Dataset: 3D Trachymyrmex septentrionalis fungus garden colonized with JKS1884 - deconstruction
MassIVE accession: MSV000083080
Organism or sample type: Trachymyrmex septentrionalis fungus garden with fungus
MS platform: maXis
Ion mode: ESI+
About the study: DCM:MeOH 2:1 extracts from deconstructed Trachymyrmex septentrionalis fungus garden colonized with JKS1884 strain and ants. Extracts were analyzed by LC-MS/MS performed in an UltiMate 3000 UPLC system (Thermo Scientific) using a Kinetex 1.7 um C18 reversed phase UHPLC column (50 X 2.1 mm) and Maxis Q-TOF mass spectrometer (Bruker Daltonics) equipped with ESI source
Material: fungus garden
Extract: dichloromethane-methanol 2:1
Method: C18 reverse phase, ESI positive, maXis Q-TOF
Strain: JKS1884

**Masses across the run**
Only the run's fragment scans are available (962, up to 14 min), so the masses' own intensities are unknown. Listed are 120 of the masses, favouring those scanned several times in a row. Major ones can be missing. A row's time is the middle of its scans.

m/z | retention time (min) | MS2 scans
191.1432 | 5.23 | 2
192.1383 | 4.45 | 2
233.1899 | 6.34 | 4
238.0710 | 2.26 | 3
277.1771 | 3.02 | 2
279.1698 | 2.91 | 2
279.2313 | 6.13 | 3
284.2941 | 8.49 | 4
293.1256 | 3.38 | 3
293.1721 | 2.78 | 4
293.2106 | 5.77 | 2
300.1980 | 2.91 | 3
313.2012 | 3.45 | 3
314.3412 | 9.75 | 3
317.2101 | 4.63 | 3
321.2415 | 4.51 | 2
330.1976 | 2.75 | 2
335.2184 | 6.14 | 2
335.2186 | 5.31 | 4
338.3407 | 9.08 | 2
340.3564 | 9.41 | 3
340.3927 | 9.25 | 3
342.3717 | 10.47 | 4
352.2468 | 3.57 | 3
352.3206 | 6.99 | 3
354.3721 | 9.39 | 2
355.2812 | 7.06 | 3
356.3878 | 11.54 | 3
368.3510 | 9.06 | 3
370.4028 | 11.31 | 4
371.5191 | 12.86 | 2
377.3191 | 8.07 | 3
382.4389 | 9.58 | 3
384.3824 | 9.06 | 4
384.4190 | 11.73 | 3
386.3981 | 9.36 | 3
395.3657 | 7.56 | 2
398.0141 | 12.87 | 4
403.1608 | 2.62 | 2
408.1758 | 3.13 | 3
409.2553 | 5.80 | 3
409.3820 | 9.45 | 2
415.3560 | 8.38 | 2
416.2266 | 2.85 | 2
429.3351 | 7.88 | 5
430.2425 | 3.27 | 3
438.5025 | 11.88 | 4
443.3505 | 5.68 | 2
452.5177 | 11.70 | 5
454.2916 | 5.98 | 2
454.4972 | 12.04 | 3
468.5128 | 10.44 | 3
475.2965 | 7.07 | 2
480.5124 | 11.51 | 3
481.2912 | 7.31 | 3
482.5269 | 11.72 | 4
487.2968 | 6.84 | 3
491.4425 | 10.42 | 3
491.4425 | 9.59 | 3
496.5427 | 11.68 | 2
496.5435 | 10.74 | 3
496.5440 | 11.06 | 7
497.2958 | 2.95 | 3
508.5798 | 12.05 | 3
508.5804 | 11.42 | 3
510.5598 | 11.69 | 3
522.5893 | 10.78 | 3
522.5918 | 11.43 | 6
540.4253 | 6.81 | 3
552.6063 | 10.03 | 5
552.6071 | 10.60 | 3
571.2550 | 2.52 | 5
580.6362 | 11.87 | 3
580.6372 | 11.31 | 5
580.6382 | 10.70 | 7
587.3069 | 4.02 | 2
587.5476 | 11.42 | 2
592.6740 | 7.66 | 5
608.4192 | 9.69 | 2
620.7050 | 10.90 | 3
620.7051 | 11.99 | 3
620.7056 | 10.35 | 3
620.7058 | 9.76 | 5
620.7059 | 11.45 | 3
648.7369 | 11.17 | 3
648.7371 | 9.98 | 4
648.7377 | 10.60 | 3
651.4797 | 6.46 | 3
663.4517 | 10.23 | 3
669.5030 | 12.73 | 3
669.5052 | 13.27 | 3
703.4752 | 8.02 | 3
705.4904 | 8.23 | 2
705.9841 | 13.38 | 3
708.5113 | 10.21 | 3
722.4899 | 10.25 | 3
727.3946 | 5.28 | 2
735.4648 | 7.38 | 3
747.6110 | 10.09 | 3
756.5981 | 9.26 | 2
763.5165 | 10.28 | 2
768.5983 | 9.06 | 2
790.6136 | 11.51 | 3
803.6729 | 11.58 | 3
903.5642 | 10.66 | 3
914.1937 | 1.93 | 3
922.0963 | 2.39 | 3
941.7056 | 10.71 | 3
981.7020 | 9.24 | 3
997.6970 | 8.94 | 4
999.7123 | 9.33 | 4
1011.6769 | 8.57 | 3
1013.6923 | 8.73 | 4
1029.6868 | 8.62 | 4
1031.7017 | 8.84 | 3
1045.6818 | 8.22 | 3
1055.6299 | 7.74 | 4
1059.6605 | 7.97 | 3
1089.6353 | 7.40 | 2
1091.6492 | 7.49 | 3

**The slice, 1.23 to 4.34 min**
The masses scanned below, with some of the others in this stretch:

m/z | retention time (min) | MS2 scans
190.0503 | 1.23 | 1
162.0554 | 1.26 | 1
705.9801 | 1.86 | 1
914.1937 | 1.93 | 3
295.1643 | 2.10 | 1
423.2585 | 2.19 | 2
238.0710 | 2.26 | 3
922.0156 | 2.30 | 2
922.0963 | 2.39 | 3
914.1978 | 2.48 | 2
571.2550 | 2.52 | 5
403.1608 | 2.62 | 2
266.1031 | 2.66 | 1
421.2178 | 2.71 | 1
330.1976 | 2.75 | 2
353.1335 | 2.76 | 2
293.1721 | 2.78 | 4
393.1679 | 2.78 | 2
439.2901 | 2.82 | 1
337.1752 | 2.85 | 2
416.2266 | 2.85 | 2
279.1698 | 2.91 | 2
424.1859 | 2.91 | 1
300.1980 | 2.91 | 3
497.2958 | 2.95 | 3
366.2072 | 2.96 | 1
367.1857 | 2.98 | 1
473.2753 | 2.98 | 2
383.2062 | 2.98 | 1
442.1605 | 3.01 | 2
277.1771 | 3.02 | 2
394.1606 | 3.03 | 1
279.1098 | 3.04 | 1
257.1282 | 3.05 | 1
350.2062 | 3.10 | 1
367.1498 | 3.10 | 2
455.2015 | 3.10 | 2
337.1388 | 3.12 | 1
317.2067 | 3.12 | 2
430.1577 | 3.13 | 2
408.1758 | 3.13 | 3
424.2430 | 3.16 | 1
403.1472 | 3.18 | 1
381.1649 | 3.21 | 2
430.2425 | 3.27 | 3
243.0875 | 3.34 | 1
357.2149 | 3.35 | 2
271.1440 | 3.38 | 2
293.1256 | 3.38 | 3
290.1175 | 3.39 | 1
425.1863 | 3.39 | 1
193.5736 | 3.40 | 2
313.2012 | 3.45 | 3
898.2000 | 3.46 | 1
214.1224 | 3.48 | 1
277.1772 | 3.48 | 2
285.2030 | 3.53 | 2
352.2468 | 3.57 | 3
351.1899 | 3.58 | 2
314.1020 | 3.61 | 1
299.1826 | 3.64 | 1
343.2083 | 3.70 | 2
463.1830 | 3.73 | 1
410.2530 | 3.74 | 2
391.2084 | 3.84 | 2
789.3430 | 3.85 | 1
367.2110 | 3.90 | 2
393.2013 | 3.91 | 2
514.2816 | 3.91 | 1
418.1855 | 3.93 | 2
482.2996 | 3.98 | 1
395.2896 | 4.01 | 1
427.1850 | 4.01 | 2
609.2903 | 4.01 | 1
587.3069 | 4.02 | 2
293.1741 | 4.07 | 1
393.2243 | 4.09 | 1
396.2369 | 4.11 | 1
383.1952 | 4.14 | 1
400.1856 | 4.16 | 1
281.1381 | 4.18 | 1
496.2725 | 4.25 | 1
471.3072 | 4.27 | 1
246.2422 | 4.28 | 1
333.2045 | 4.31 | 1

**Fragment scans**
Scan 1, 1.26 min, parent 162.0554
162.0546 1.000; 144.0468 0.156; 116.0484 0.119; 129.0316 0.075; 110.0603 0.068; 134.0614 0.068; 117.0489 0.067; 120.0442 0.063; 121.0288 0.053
Composition C9H8NO2+; not identified further. This scan alone may not settle the call.

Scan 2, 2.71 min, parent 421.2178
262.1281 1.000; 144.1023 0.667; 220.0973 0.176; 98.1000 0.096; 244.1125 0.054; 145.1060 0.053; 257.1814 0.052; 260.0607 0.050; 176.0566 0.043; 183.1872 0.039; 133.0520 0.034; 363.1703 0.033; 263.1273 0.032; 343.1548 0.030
Ranked ion formulas (unconfirmed): C18H33N2O9+ 0.19. Low-mass fragments fit 144.1023 C7H14NO2+.

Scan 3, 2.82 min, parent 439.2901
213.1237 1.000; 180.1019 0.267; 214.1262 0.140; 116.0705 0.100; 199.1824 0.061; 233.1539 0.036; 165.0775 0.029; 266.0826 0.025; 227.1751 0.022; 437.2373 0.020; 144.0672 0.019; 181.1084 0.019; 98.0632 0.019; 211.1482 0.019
[M+H]+ of C22H38N4O5; a weak lead is CCC(C)C(N)C(=O)NC(CC(C)C)C(=O)N1CCCC1C(=O)N1CCCC1C(=O)O or something close to it. (p = 0.50). Likely class: Polypeptides.
Peak assignments: m/z 213.1237 C10H17N2O3+; m/z 180.1019 C10H14NO2+; m/z 116.0705 C5H10NO2+
Candidates for C22H38N4O5 [M+H]+, with the chance of each: 0.15 CCC(C)C(N)C(=O)NC(CC(C)C)C(=O)N1CCCC1C(=O)N1CCCC1C(=O)O; 0.06 CCC(C)C(NC(=O)C(N)CC(C)C)C(=O)N1CCCC1C(=O)N1CCCC1C(=O)O (in silico); 0.05 CC(C)CC(N)C(=O)NC(CC(C)C)C(=O)N1CCCC1C(=O)N1CCCC1C(=O)O (in silico); 0.04 CCC(C)C(N)C(=O)NC(C(=O)N1CCCC1C(=O)N1CCCC1C(=O)O)C(C)CC (in silico); 0.70 none of these

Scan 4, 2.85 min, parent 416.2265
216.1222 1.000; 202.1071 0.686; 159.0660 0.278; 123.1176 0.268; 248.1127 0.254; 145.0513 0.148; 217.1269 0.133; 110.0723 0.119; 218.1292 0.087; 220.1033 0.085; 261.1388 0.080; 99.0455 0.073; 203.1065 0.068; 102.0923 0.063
Likely formula C20H33NO8 ([M+H]+, ion C20H34NO8+). This scan alone may not settle the call. (p = 0.87).
Peak assignments: m/z 248.1127 C10H18NO6+; m/z 203.1065 C13H15O2+; m/z 202.1071 C9H16NO4+; m/z 159.0660 C7H11O4+; m/z 123.1176 C9H15+; m/z 102.0923 C5H12NO+

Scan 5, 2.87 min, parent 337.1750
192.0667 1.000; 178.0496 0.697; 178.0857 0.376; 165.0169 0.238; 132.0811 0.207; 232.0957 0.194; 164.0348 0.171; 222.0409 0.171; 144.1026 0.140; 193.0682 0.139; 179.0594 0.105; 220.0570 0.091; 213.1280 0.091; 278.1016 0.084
Tentative composition C17H25N2O5+. (p = 0.57).
Peak assignments: m/z 222.0409 C10H8NO5+; m/z 213.1280 C15H17O+; m/z 192.0667 C10H10NO3+; m/z 178.0857 C10H12NO2+; m/z 178.0496 C9H8NO3+; m/z 164.0348 C8H6NO3+; m/z 144.1026 C7H14NO2+; m/z 132.0811 C9H10N+

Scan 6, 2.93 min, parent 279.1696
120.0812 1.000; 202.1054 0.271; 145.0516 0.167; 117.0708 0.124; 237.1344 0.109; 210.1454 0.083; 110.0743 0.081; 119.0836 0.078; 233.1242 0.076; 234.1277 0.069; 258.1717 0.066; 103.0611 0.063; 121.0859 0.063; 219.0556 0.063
Tentative composition C15H23N2O3+. (p = 0.69). Likely class: Carboxylic acids and derivatives.
Peak assignments: m/z 145.0516 C9H7NO+•; m/z 120.0812 C8H10N+; m/z 117.0708 C9H9+

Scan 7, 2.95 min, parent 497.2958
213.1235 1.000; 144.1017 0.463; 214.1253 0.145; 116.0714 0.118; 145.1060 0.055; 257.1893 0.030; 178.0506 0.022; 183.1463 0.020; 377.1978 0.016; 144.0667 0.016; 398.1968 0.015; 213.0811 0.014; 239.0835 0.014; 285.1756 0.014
Tentative composition C24H41N4O7+. (p = 0.83). Likely class: Polypeptides.
Peak assignments: m/z 213.1235 C10H17N2O3+; m/z 144.1017 C7H14NO2+; m/z 116.0714 C5H10NO2+

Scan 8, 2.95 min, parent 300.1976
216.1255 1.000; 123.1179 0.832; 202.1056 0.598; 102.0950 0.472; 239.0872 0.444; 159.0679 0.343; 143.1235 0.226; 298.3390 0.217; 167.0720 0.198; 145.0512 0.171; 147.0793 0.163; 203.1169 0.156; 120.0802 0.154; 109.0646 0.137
Low-mass fragments fit 109.0646 C7H9O+.

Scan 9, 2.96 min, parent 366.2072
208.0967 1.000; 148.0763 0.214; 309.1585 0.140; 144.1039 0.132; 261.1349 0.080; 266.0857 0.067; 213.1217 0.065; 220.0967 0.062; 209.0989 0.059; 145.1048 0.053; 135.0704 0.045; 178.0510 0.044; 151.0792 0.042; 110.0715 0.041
Likely formula C23H27NO3 ([M+H]+, ion C23H28NO3+). This scan alone may not settle the call. (p = 0.72).
Peak assignments: m/z 220.0967 C12H14NO3+; m/z 208.0967 C11H14NO3+; m/z 178.0510 C9H8NO3+; m/z 148.0763 C9H10NO+

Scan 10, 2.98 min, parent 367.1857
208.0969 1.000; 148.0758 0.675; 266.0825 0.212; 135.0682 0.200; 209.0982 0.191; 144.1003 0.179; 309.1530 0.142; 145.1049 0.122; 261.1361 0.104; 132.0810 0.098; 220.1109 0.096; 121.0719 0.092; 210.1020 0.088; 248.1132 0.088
Likely formula C18H26N2O6 ([M+H]+, ion C18H27N2O6+). (p = 0.84).
Peak assignments: m/z 261.1361 C15H19NO3+•; m/z 248.1132 C10H18NO6+; m/z 208.0969 C11H14NO3+; m/z 148.0758 C9H10NO+; m/z 135.0682 C8H9NO+•; m/z 132.0810 C9H10N+

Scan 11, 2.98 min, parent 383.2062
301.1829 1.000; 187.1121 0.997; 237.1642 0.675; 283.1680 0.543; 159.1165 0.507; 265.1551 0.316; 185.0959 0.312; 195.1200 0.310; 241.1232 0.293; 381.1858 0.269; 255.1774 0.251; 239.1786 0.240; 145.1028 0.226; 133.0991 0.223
Tentative composition C20H31O7+. This scan alone may not settle the call. Much of the strong signal is not assigned to this ion.

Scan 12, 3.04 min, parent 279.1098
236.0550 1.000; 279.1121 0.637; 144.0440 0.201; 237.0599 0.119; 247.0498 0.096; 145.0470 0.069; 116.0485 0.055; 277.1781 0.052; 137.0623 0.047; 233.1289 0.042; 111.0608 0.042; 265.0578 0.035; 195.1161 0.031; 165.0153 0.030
Likely formula C15H16N2O2 ([M+Na]+, ion C15H16N2NaO2+). This ion alone may not settle the call. (p = 0.76).
Peak assignments: m/z 279.1121 C15H16N2NaO2+ precursor; m/z 236.0550 C12H9N2NaO2+•; m/z 144.0440 C9H6NO+

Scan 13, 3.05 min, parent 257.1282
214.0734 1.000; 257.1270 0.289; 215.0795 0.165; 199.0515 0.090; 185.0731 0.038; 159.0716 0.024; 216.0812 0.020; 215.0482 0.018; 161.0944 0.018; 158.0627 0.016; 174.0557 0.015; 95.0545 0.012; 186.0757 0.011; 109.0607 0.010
Comes out with scan 12, and the two masses fit one molecule, C15H16N2O2, as [M+Na]+ there and [M+H]+ here. So this ion is probably C15H17N2O2+.
Peak assignments: m/z 257.1270 C15H17N2O2+ precursor; m/z 214.0734 C12H10N2O2+•

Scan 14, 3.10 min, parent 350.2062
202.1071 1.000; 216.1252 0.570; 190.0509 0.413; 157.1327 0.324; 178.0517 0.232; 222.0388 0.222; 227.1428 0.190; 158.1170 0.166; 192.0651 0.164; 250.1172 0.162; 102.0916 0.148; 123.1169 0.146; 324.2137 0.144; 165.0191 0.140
Tentative composition C18H28N3O4+. This scan alone may not settle the call. (p = 0.76).
Peak assignments: m/z 227.1428 C16H19O+; m/z 216.1252 C13H16N2O+•; m/z 202.1071 C9H16NO4+; m/z 192.0651 C10H10NO3+; m/z 190.0509 C10H8NO3+; m/z 165.0191 C8H5O4+; m/z 158.1170 C8H16NO2+; m/z 123.1169 C9H15+; m/z 102.0916 C5H12NO+

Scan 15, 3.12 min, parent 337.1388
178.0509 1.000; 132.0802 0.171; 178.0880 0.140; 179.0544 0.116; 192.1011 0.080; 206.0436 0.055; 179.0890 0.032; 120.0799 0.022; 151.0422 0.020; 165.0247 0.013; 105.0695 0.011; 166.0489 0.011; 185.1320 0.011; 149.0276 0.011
Tentative composition C16H21N2O6+. (p = 0.57).
Peak assignments: m/z 178.0509 C9H8NO3+; m/z 132.0802 C9H10N+

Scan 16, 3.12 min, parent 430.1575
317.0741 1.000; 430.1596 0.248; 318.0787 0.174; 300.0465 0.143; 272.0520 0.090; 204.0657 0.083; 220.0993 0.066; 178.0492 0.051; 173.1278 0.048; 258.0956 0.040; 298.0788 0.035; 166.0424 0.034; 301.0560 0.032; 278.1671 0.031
Tentative composition C19H25N3NaO7+. This ion alone may not settle the call. (p = 0.66).
Peak assignments: m/z 430.1596 C19H25N3NaO7+ precursor; m/z 317.0741 C13H14N2NaO6+; m/z 272.0520 C9H10N3O7+; m/z 204.0657 C11H10NO3+; m/z 178.0492 C9H8NO3+; m/z 173.1278 C8H17N2O2+

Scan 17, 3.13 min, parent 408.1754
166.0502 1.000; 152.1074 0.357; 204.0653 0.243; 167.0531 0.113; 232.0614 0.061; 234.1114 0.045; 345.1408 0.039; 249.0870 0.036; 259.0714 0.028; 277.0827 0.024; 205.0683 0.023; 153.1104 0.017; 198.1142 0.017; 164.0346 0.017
Tentative composition C19H26N3O7+. (p = 0.60).
Peak assignments: m/z 232.0614 C12H10NO4+; m/z 204.0653 C11H10NO3+; m/z 166.0502 C8H8NO3+; m/z 152.1074 C9H14NO+

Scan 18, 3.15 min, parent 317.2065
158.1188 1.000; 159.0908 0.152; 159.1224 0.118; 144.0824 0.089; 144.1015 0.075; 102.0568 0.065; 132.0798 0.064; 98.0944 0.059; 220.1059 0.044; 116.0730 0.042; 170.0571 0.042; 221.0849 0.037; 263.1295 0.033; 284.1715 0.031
Composition C15H29N2O5+; not identified further. This scan alone may not settle the call.

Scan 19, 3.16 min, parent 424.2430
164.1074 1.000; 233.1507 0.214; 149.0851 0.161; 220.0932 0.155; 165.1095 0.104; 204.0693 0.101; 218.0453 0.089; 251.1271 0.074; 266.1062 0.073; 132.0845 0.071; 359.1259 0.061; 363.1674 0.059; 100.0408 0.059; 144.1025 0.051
Likely formula C21H33N3O6 ([M+H]+, ion C21H34N3O6+). This scan alone may not settle the call. (p = 0.75).
Peak assignments: m/z 233.1507 C10H21N2O4+; m/z 220.0932 C7H14N3O5+; m/z 218.0453 C11H8NO4+; m/z 204.0693 C14H8N2+•; m/z 164.1074 C10H14NO+; m/z 144.1025 C7H14NO2+

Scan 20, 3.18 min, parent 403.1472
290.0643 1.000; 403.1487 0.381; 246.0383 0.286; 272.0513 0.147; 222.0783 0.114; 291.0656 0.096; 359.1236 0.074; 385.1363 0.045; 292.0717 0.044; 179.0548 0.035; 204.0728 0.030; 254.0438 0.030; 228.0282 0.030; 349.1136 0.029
Tentative composition C21H24FN2O3S+. This scan alone may not settle the call. (p = 0.72).
Peak assignments: m/z 403.1487 C21H24FN2O3S+ precursor; m/z 359.1236 C19H20FN2O2S+ (loss of C2H4O); m/z 272.0513 C15H12O3S+•; m/z 246.0383 C13H9FNOS+; m/z 222.0783 C14H10N2O+•
Candidates for C21H23FN2O3S [M+H]+, with the chance of each: 0.32 O=C(C1Cc2ccccc2CN1S(=O)(=O)c1ccc(F)cc1)N1CCCCC1; 0.68 none of these

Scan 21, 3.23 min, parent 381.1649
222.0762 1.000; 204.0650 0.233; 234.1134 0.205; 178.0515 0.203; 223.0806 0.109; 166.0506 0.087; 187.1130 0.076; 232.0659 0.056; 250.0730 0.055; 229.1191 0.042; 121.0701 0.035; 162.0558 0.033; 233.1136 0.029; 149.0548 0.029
Likely formula C18H24N2O7 ([M+H]+, ion C18H25N2O7+). (p = 0.76).
Peak assignments: m/z 234.1134 C13H16NO3+; m/z 229.1191 C10H17N2O4+; m/z 222.0762 C11H12NO4+; m/z 204.0650 C11H10NO3+; m/z 187.1130 C13H15O+; m/z 166.0506 C8H8NO3+

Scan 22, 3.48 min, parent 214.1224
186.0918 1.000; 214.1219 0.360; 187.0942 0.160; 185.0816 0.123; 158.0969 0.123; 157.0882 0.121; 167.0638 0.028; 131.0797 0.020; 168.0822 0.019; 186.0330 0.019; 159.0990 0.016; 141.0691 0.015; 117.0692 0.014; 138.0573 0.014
Tentative composition C14H16NO+. This spectrum alone may not be enough to confirm it. (p = 0.80).
Peak assignments: m/z 214.1219 C14H16NO+ precursor; m/z 186.0918 C12H12NO+ (loss of C2H4); m/z 158.0969 C11H12N+ (loss of C3H4O); m/z 157.0882 C11H11N+•

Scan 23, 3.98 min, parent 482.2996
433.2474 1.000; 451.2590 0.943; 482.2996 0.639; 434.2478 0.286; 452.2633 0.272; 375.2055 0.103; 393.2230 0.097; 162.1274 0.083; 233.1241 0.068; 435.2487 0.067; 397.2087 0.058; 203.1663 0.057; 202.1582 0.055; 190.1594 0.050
Tentative composition C28H40N3O4+.

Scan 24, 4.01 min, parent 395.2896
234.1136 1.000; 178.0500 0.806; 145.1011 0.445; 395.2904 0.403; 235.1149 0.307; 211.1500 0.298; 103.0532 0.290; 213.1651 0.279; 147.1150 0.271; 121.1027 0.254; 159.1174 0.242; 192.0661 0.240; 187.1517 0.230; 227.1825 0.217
Low-mass fragments fit 159.1174 C12H15+, 145.1011 C11H13+.

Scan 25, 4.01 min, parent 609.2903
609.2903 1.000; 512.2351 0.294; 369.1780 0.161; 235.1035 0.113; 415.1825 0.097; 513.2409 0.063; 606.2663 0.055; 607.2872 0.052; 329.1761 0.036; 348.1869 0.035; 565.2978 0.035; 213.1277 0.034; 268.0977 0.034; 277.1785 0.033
Likely formula C30H42N4O8 ([M+Na]+, ion C30H42N4NaO8+). This scan alone may not settle the call. (p = 0.72).
Peak assignments: m/z 609.2903 C30H42N4NaO8+ precursor; m/z 415.1825 C17H27N4O8+; m/z 277.1785 C15H26NaO3+; m/z 268.0977 C16H14NO3+; m/z 235.1035 C7H15N4O5+; m/z 213.1277 C15H17O+

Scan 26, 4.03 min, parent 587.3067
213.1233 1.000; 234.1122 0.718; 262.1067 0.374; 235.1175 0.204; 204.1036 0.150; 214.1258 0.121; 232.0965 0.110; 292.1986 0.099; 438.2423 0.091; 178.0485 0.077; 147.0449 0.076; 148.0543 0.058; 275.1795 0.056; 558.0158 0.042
Elutes with scan 25, and the two masses fit one molecule, C30H42N4O8, as [M+Na]+ there and [M+H]+ here. That would make the ion C30H43N4O8+.
Peak assignments: m/z 275.1795 C21H23+; m/z 262.1067 C12H14N4O3+•; m/z 234.1122 C13H16NO3+; m/z 232.0965 C13H14NO3+; m/z 213.1233 C10H17N2O3+; m/z 147.0449 C9H7O2+

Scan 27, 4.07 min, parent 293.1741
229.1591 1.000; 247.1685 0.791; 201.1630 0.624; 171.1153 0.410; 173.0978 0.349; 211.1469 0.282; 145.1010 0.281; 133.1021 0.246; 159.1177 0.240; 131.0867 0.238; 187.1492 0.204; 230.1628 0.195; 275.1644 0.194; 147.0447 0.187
Likely formula C17H24O4 ([M+H]+, ion C17H25O4+).

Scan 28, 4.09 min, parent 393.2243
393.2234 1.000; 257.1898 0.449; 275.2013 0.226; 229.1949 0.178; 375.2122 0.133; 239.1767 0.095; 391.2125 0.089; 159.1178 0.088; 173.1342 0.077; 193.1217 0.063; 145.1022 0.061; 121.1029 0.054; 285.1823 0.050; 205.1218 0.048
Likely formula C20H34O6 ([M+Na]+, ion C20H34NaO6+). (p = 0.77).
Peak assignments: m/z 393.2234 C20H34NaO6+ precursor; m/z 285.1823 C17H26NaO2+; m/z 275.2013 C18H27O2+; m/z 257.1898 C18H25O+; m/z 229.1949 C17H25+; m/z 205.1218 C13H17O2+; m/z 193.1217 C12H17O2+; m/z 159.1178 C12H15+; m/z 145.1022 C11H13+
Candidates for C20H34O6 [M+Na]+, with the chance of each: 0.18 grayanotoxin III, CC1(O)CC23CC(O)C4(O)C(CC(O)C4(C)C)C(C)(O)C2CCC1C3O; 0.04 CC1(O)CC23CC1CCC2C(C)(O)C1CC(O)C(C)(C)C1(O)C(O)C3O; 0.04 CC1(O)C2CCC3(O)CC2(CC(O)C2(O)C1CC(O)C2(C)C)CC3(C)O; 0.03 CC1CCC2C(C)(CO)C(O)CCC2(C)C12CCC(CO)(CC(=O)O)O2; 0.71 none of these

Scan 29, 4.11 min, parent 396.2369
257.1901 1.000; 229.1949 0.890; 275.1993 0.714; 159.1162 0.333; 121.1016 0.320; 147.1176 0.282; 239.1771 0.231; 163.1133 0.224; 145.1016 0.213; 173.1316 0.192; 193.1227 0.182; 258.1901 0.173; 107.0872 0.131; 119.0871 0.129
Tentative composition C21H34NO6+. (p = 0.85).
Peak assignments: m/z 257.1901 C18H25O+; m/z 229.1949 C17H25+; m/z 193.1227 C12H17O2+; m/z 159.1162 C12H15+; m/z 147.1176 C11H15+; m/z 145.1016 C11H13+; m/z 121.1016 C9H13+

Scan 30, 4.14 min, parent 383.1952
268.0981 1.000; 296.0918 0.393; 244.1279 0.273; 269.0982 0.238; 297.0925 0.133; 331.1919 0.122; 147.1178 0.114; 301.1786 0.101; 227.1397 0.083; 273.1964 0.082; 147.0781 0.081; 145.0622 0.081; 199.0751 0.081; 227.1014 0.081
Likely formula C22H26N2O4 ([M+H]+, ion C22H27N2O4+). This scan alone may not settle the call. (p = 0.75).
Peak assignments: m/z 296.0918 C17H14NO4+ (loss of C5H13N); m/z 268.0981 C16H14NO3+; m/z 227.1397 C11H19N2O3+; m/z 199.0751 C13H11O2+; m/z 147.1178 C11H15+

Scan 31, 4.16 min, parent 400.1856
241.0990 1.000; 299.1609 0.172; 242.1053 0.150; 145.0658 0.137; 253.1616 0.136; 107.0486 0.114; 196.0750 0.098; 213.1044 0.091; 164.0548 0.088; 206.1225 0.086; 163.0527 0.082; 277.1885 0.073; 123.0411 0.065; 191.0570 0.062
Tentative composition C21H26N3O5+.

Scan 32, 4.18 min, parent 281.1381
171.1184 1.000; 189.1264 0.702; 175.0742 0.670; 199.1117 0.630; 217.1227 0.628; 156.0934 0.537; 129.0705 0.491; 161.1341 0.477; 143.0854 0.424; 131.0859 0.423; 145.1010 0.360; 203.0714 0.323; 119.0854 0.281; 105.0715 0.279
Likely formula C15H20O5 ([M+H]+, ion C15H21O5+).

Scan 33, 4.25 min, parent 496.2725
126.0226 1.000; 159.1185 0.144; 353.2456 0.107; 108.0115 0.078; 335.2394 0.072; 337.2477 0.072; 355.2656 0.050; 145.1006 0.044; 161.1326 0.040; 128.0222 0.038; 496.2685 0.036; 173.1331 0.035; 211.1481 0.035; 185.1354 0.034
Tentative composition C26H42NO6S+. (p = 0.83). Likely class: Steroids and steroid derivatives.
Peak assignments: m/z 496.2685 C26H42NO6S+ precursor; m/z 145.1006 C11H13+; m/z 126.0226 C2H8NO3S+; m/z 108.0115 C2H6NO2S+

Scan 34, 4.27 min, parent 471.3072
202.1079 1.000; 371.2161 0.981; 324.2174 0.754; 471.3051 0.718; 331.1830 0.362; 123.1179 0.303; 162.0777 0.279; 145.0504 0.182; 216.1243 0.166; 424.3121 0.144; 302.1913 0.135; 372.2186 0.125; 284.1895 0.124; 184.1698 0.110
Tentative composition C24H43N2O7+. (p = 0.78).
Peak assignments: m/z 471.3051 C24H43N2O7+ precursor; m/z 324.2174 C18H30NO4+; m/z 216.1243 C10H18NO4+; m/z 202.1079 C9H16NO4+; m/z 184.1698 C11H22NO+; m/z 145.0504 C6H9O4+; m/z 123.1179 C9H15+

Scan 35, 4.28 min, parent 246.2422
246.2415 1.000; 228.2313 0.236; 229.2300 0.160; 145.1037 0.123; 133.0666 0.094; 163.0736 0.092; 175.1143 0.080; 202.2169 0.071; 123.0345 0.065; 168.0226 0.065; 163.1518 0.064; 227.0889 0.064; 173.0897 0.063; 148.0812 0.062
Precursor loses H2O to 228.2313.

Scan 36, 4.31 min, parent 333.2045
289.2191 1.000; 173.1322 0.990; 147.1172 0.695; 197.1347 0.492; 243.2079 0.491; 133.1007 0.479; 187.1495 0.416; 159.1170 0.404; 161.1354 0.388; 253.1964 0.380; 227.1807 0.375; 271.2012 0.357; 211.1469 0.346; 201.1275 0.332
Tentative composition C20H29O4+.

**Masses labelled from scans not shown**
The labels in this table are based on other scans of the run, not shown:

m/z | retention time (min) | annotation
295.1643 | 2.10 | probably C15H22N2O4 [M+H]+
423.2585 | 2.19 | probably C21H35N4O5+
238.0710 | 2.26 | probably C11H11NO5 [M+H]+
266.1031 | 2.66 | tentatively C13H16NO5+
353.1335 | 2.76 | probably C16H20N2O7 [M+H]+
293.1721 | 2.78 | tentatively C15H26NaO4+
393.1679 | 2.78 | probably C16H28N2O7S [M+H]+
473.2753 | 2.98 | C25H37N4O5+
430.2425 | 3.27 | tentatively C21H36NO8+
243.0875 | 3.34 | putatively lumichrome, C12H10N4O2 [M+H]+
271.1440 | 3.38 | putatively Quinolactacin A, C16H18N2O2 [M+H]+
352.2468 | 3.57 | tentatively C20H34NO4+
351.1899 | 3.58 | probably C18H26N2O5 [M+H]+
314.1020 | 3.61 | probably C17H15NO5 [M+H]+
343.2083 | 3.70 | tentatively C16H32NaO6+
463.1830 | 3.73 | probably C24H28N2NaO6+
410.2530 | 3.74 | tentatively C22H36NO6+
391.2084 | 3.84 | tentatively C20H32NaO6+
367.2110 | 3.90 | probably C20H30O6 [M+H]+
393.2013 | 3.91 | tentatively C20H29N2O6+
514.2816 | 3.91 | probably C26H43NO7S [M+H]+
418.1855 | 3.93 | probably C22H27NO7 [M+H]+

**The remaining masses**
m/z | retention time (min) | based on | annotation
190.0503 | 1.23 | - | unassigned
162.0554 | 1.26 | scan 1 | probably C9H8NO2+
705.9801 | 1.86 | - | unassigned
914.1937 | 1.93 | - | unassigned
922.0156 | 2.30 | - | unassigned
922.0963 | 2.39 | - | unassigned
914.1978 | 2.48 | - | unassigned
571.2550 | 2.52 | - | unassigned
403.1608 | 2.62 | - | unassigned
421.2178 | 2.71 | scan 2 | unassigned
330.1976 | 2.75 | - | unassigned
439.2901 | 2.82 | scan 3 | tentatively CCC(C)C(N)C(=O)NC(CC(C)C)C(=O)N1CCCC1C(=O)N1CCCC1C(=O)O or an isomer, C22H38N4O5 [M+H]+
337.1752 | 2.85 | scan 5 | tentatively C17H25N2O5+
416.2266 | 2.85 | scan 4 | probably C20H33NO8 [M+H]+
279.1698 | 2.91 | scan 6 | tentatively C15H23N2O3+
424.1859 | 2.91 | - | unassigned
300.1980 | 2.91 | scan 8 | unassigned
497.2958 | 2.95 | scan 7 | tentatively C24H41N4O7+
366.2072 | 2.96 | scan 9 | probably C23H27NO3 [M+H]+
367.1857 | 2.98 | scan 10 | probably C18H26N2O6 [M+H]+
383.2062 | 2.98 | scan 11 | tentatively C20H31O7+ (the spectrum may be mixed)
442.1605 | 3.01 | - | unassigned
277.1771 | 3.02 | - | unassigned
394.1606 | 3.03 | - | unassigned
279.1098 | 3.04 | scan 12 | probably C15H16N2O2 [M+Na]+
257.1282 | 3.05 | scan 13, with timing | probably [M+H]+ of the molecule that gives 279.1098 (C15H16N2O2)
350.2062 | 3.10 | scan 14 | tentatively C18H28N3O4+
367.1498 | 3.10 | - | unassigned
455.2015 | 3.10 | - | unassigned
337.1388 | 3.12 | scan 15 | tentatively C16H21N2O6+
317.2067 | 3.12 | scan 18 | probably C15H29N2O5+
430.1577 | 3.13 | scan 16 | tentatively C19H25N3NaO7+
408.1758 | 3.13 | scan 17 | tentatively C19H26N3O7+
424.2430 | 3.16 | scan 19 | probably C21H33N3O6 [M+H]+
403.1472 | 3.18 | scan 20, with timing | tentatively C21H24FN2O3S+, though it may just be [M+Na]+ of the molecule that gives 381.1649 (C18H24N2O7)
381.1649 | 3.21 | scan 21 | probably C18H24N2O7 [M+H]+
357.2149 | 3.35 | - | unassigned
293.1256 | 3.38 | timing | probably [M+Na]+ of the molecule that gives 271.1440 (putatively Quinolactacin A)
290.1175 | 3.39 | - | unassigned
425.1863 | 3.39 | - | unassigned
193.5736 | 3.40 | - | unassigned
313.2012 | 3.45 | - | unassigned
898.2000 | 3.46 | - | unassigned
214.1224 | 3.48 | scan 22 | tentatively C14H16NO+
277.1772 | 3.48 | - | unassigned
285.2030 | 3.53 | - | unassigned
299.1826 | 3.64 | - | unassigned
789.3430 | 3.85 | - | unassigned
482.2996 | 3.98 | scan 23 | tentatively C28H40N3O4+
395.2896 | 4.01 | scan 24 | unassigned
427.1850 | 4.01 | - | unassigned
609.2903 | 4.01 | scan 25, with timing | probably [M+Na]+ of the molecule that gives 587.3069 (C30H42N4O8)
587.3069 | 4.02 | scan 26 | probably C30H42N4O8 [M+H]+
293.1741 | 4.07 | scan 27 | probably C17H24O4 [M+H]+
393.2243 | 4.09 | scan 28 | probably C20H34O6 [M+Na]+
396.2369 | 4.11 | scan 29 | tentatively C21H34NO6+
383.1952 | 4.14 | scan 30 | probably C22H26N2O4 [M+H]+
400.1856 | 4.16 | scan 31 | tentatively C21H26N3O5+
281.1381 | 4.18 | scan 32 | probably C15H20O5 [M+H]+
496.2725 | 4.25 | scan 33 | tentatively C26H42NO6S+
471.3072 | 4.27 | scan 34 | tentatively C24H43N2O7+
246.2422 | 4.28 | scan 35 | unassigned
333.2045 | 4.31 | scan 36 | tentatively C20H29O4+

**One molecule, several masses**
- At 3.04 min, 2 masses probably come from one molecule, C15H16N2O2: 279.1098 [M+Na]+ and 257.1282 [M+H]+.
- At 3.38 min, 2 masses probably come from one molecule, putatively Quinolactacin A (C16H18N2O2): 271.1440 [M+H]+ and 293.1256 [M+Na]+.
- At 4.02 min, 2 masses probably come from one molecule, C30H42N4O8: 587.3069 [M+H]+ and 609.2903 [M+Na]+.